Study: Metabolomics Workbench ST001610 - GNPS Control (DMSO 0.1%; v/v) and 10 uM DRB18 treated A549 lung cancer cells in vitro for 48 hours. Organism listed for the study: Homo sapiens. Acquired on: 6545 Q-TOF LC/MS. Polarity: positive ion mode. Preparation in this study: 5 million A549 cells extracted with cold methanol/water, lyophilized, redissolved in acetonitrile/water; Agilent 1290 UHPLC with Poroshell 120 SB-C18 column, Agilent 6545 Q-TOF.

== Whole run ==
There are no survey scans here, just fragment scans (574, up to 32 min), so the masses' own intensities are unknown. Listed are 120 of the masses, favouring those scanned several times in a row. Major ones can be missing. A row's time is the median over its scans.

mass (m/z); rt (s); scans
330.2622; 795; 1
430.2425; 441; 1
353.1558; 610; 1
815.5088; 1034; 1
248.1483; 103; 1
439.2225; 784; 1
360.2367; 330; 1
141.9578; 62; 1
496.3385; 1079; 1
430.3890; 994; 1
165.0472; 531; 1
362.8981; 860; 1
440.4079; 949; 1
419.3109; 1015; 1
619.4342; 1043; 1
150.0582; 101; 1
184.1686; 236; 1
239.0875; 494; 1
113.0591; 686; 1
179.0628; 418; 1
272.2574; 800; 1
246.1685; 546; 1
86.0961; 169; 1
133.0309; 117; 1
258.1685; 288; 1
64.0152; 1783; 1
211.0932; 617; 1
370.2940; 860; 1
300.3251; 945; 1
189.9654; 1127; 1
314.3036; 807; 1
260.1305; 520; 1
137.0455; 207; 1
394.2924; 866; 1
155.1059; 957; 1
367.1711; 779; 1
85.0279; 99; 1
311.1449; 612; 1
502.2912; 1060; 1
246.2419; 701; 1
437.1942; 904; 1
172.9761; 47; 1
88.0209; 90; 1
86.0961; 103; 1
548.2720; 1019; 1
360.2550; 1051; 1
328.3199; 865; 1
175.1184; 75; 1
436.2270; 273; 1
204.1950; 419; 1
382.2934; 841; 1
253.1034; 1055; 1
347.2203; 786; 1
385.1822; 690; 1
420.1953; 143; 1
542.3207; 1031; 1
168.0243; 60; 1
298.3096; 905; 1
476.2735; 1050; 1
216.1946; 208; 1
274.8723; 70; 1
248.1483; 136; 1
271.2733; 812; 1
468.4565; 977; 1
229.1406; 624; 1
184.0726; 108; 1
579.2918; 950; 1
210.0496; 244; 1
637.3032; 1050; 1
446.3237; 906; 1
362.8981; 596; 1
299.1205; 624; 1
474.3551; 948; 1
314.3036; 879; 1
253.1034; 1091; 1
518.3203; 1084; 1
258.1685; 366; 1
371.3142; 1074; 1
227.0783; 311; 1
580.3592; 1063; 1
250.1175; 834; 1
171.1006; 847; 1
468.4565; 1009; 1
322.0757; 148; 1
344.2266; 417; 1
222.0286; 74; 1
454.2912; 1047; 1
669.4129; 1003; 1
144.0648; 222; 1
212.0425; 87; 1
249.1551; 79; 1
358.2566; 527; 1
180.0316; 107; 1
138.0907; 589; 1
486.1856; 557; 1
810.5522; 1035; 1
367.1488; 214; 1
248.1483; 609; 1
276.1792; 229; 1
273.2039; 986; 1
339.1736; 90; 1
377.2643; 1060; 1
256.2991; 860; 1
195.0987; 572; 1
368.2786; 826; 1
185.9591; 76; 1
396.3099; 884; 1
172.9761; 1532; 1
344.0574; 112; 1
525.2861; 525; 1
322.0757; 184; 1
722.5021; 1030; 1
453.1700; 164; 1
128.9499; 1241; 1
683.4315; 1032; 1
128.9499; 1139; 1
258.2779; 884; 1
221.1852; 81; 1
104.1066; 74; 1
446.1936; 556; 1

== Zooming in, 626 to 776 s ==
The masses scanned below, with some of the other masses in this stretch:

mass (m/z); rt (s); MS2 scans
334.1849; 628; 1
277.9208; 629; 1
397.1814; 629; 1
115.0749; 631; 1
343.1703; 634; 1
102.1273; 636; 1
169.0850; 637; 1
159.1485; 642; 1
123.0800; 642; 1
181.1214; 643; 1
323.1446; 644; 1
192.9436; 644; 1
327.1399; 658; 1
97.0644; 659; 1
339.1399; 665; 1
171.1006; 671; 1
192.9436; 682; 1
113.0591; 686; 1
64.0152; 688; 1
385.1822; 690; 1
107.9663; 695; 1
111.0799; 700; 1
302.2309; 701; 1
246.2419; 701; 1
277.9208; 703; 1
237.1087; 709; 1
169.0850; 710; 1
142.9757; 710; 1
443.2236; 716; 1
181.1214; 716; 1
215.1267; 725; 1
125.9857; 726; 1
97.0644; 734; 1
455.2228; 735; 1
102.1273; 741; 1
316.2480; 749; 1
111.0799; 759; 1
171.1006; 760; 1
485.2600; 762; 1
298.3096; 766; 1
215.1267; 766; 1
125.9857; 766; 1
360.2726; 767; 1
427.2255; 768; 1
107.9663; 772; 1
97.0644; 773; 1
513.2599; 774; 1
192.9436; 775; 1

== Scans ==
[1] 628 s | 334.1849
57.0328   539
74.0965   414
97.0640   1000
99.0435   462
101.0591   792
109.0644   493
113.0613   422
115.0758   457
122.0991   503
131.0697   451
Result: Formula candidates: C15H28NO7+ 0.61. By mass alone: 74.0965 C4H12N+, 57.0328 C3H5O+.

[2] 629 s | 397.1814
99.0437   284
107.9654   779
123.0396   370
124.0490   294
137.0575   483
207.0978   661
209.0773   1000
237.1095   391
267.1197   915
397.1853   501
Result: Unassigned.

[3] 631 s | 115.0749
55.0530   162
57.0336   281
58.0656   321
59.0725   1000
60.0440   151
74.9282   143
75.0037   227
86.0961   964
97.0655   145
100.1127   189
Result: Precursor loses H2O to 97.0655, C2H4O2 to 55.0530. By mass alone: 97.0655 C6H9O+, 60.0440 C2H6NO+, 58.0656 C3H8N+, 57.0336 C3H5O+, 55.0530 C4H7+.

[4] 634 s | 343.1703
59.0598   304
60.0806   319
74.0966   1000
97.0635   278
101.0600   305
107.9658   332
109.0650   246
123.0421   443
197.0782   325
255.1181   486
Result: By mass alone: 74.0966 C4H12N+, 60.0806 C3H10N+, 59.0598 C2H7N2+.

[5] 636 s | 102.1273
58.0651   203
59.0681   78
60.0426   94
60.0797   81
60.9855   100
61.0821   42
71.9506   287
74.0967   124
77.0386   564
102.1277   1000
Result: C6H16N+; most likely C6H15N as [M+H]+. No structure assigned.

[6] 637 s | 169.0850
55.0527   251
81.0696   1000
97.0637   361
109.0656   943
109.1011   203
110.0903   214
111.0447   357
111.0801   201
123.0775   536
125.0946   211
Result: C9H13O3+; most likely C9H12O3 as [M+H]+. No structure assigned.

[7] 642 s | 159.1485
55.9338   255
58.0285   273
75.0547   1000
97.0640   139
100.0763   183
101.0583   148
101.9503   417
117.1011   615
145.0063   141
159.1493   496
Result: C8H19N2O+; most likely C8H18N2O as [M+H]+. No structure assigned.
Structure candidates for C8H18N2O [M+H]+, most likely first:
methyl N,N'-di(propan-2-yl)carbamimidate, COC(=NC(C)C)NC(C)C, p=0.07
N-[methyl(propyl)amino]-N-propylformamide, CCCN(C)N(C=O)CCC, p=0.04
not listed, p=0.89

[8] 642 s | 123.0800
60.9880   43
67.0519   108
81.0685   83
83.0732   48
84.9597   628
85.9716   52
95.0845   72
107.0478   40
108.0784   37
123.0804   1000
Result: C8H11O+; most likely C8H10O as [M+H]+. No structure assigned.

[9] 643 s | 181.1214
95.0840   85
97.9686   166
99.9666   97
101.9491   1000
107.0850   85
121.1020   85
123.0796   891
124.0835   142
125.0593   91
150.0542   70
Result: By mass alone: 121.1020 C9H13+, 107.0850 C8H11+.

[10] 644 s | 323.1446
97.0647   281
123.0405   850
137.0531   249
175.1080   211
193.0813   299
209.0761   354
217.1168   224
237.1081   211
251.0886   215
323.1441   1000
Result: Unknown.

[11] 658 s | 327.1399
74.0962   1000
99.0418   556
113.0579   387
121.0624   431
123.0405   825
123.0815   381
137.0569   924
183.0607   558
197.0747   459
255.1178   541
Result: Ion formula probably C14H24NaO7+. This spectrum alone may not be enough to confirm it.

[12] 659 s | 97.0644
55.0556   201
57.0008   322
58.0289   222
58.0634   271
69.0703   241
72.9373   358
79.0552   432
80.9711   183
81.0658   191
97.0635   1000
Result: The ion is C6H9O+. Much of the strong signal is not assigned to this ion.

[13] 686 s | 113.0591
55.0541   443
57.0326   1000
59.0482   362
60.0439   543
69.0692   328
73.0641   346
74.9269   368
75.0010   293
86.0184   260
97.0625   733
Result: Possibly a dimer of the ion at 57.0326. Precursor loses CO2 to 69.0692. By mass alone: 69.0692 C5H9+, 59.0482 C3H7O+, 57.0326 C3H5O+, 55.0541 C4H7+.

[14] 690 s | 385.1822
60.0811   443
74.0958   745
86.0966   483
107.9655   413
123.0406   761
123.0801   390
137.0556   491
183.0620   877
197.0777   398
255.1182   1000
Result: By mass alone: 86.0966 C5H12N+, 74.0958 C4H12N+, 60.0811 C3H10N+. Possible markers: 86.0966 (leucine or isoleucine immonium).

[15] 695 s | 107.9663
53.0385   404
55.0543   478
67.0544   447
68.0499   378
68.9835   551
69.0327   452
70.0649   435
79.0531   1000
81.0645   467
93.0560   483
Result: No annotation.

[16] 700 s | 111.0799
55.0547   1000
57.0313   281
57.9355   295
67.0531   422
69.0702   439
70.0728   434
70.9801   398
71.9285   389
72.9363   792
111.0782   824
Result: Precursor loses C2H2O to 69.0702. By mass alone: 69.0702 C5H9+, 55.0547 C4H7+.

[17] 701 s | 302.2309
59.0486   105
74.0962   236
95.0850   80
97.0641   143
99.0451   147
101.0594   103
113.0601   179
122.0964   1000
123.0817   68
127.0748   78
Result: Formula candidates: C16H32NO4+ 0.70. By mass alone: 99.0451 C5H7O2+, 95.0850 C7H11+, 74.0962 C4H12N+, 59.0486 C3H7O+.

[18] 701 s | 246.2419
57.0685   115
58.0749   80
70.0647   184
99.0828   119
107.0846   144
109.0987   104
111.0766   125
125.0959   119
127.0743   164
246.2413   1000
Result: Ion formula probably C14H32NO2+.

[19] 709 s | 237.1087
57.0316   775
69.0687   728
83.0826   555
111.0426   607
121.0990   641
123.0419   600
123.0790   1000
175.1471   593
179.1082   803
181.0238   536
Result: Ion formula probably C11H18NaO4+.

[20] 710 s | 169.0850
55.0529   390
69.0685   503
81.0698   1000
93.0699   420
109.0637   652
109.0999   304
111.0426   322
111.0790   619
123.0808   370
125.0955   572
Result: Ion formula probably C9H13O3+. This spectrum alone may not be enough to confirm it.

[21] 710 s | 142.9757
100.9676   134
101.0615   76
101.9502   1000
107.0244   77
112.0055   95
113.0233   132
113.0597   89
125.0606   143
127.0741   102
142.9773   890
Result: Unknown.

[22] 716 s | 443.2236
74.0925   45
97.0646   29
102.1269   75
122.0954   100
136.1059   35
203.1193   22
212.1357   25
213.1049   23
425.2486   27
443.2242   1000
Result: By mass alone: 102.1269 C6H16N+.

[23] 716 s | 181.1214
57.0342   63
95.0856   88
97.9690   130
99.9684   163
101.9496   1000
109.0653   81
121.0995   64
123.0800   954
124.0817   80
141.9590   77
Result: Ion formula probably C11H17O2+. Much of the strong signal is not assigned to this ion.

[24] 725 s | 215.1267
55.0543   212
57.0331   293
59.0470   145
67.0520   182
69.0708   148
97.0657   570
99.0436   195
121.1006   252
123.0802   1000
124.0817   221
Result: Ion formula probably C11H19O4+. This spectrum alone may not be enough to confirm it.

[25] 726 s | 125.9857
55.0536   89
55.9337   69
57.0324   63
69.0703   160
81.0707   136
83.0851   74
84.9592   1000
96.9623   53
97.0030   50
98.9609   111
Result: No confident match or formula.

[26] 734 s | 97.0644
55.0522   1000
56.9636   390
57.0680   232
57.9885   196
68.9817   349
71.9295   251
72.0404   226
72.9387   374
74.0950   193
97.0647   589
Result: Ion formula probably C6H9O+. Much of the strong signal is not assigned to this ion.

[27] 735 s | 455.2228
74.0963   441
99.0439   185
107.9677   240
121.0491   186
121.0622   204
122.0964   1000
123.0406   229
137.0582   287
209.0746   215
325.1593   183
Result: By mass alone: 122.0964 C8H12N+, 74.0963 C4H12N+.

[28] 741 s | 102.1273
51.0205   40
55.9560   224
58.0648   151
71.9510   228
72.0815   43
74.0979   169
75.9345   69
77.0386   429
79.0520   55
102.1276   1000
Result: Ion formula probably C6H16N+. This spectrum alone may not be enough to confirm it.

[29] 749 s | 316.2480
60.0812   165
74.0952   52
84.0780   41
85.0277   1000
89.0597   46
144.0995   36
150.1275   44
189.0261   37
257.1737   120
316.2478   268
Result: Fragments are those of a acylcarnitine. Mass fits CAR 10:0, C17H33NO4, as [M+H]+. The spectrum gives chain length, not branching or attachment site.

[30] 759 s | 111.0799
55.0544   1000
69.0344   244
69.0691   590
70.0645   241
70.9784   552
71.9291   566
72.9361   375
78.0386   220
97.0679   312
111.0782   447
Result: Precursor loses C2H2O to 69.0691. By mass alone: 70.0645 C4H8N+, 69.0691 C5H9+, 69.0344 C4H5O+, 55.0544 C4H7+. Possible markers: 70.0645 (proline immonium).

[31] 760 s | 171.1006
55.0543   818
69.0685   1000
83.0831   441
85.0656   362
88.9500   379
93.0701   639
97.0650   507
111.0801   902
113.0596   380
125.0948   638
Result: The ion is C9H15O3+.

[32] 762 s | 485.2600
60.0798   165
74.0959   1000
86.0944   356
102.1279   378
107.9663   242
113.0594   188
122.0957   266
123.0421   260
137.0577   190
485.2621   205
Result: By mass alone: 102.1279 C6H16N+, 74.0959 C4H12N+, 60.0798 C3H10N+.

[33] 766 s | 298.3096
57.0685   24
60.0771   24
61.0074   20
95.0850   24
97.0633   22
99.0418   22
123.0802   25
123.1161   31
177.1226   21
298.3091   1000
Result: Assigned ions: 123.1161 C9H15+, 95.0850 C7H11+. Ion formula probably C19H40NO+.

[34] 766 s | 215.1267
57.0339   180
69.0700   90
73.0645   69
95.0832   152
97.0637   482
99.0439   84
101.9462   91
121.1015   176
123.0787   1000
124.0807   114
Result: C11H19O4+; most likely C11H18O4 as [M+H]+. No structure assigned. Much of the strong signal is not assigned to this ion.

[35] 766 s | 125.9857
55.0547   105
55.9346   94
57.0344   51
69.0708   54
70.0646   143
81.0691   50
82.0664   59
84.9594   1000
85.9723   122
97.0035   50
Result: Unassigned.

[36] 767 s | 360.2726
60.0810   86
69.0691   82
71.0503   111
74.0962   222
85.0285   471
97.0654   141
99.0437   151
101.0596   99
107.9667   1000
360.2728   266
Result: [M+H]+ of CAR 12:0;O, C19H37NO5 (rule-based lipid annotation). The places of the oxygens and of any double bond are not determined.

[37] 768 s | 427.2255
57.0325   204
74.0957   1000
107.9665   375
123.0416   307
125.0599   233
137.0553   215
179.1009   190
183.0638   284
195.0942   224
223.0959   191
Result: By mass alone: 74.0957 C4H12N+, 57.0325 C3H5O+.

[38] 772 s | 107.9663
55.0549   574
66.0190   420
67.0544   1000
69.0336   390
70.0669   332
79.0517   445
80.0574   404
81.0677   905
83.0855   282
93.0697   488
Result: Unassigned.

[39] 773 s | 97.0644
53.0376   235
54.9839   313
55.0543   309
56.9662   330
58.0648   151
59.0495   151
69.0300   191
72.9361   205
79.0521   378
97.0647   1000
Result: Ion formula probably C6H9O+. Much of the strong signal is not assigned to this ion.

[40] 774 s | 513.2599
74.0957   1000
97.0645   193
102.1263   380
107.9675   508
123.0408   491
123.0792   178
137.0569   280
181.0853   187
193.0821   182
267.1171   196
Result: By mass alone: 74.0957 C4H12N+.

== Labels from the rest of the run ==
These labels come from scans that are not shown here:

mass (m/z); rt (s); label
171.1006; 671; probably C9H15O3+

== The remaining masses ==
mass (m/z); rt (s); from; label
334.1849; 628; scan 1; unknown
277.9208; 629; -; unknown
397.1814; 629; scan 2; unknown
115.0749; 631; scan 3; unknown
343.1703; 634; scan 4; unknown
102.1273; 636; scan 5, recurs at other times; probably C6H15N [M+H]+ (perhaps background, or a peak's tail)
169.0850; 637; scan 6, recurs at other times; probably C9H12O3 [M+H]+ (perhaps background, or a peak's tail)
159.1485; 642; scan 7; probably C8H18N2O [M+H]+
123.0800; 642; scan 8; probably C8H10O [M+H]+
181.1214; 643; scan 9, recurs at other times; unknown (perhaps background, or a peak's tail)
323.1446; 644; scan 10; unknown
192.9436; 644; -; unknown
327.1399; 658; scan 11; tentatively C14H24NaO7+
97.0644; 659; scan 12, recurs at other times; probably C6H9O+ (the spectrum may be mixed) (perhaps background, or a peak's tail)
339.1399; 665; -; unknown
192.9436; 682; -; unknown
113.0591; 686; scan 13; unknown
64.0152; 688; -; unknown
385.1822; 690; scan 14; unknown
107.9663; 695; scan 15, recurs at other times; unknown (perhaps background, or a peak's tail)
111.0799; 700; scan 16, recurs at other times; unknown (perhaps background, or a peak's tail)
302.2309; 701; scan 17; unknown
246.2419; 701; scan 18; tentatively C14H32NO2+
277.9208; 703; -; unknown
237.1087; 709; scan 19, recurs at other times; tentatively C11H18NaO4+ (perhaps background, or a peak's tail)
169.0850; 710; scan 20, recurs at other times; tentatively C9H13O3+ (perhaps background, or a peak's tail)
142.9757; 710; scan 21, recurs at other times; unknown (perhaps background, or a peak's tail)
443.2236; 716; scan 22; unknown
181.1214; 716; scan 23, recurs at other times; tentatively C11H17O2+ (the spectrum may be mixed) (perhaps background, or a peak's tail)
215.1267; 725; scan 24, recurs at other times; tentatively C11H19O4+ (perhaps background, or a peak's tail)
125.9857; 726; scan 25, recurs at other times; unknown (perhaps background, or a peak's tail)
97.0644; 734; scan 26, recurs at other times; tentatively C6H9O+ (the spectrum may be mixed) (perhaps background, or a peak's tail)
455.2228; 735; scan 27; unknown
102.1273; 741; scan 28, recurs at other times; tentatively C6H16N+ (perhaps background, or a peak's tail)
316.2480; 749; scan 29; CAR 10:0, C17H33NO4 [M+H]+
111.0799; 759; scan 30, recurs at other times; unknown (perhaps background, or a peak's tail)
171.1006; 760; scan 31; C9H15O3+
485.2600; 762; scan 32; unknown
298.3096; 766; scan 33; tentatively C19H40NO+
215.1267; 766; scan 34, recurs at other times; probably C11H18O4 [M+H]+ (the spectrum may be mixed) (perhaps background, or a peak's tail)
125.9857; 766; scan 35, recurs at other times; unknown (perhaps background, or a peak's tail)
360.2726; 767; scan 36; CAR 12:0;O, C19H37NO5 [M+H]+
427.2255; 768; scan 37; unknown
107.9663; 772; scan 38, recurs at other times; unknown (perhaps background, or a peak's tail)
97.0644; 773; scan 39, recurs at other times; tentatively C6H9O+ (the spectrum may be mixed) (perhaps background, or a peak's tail)
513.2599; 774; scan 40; unknown
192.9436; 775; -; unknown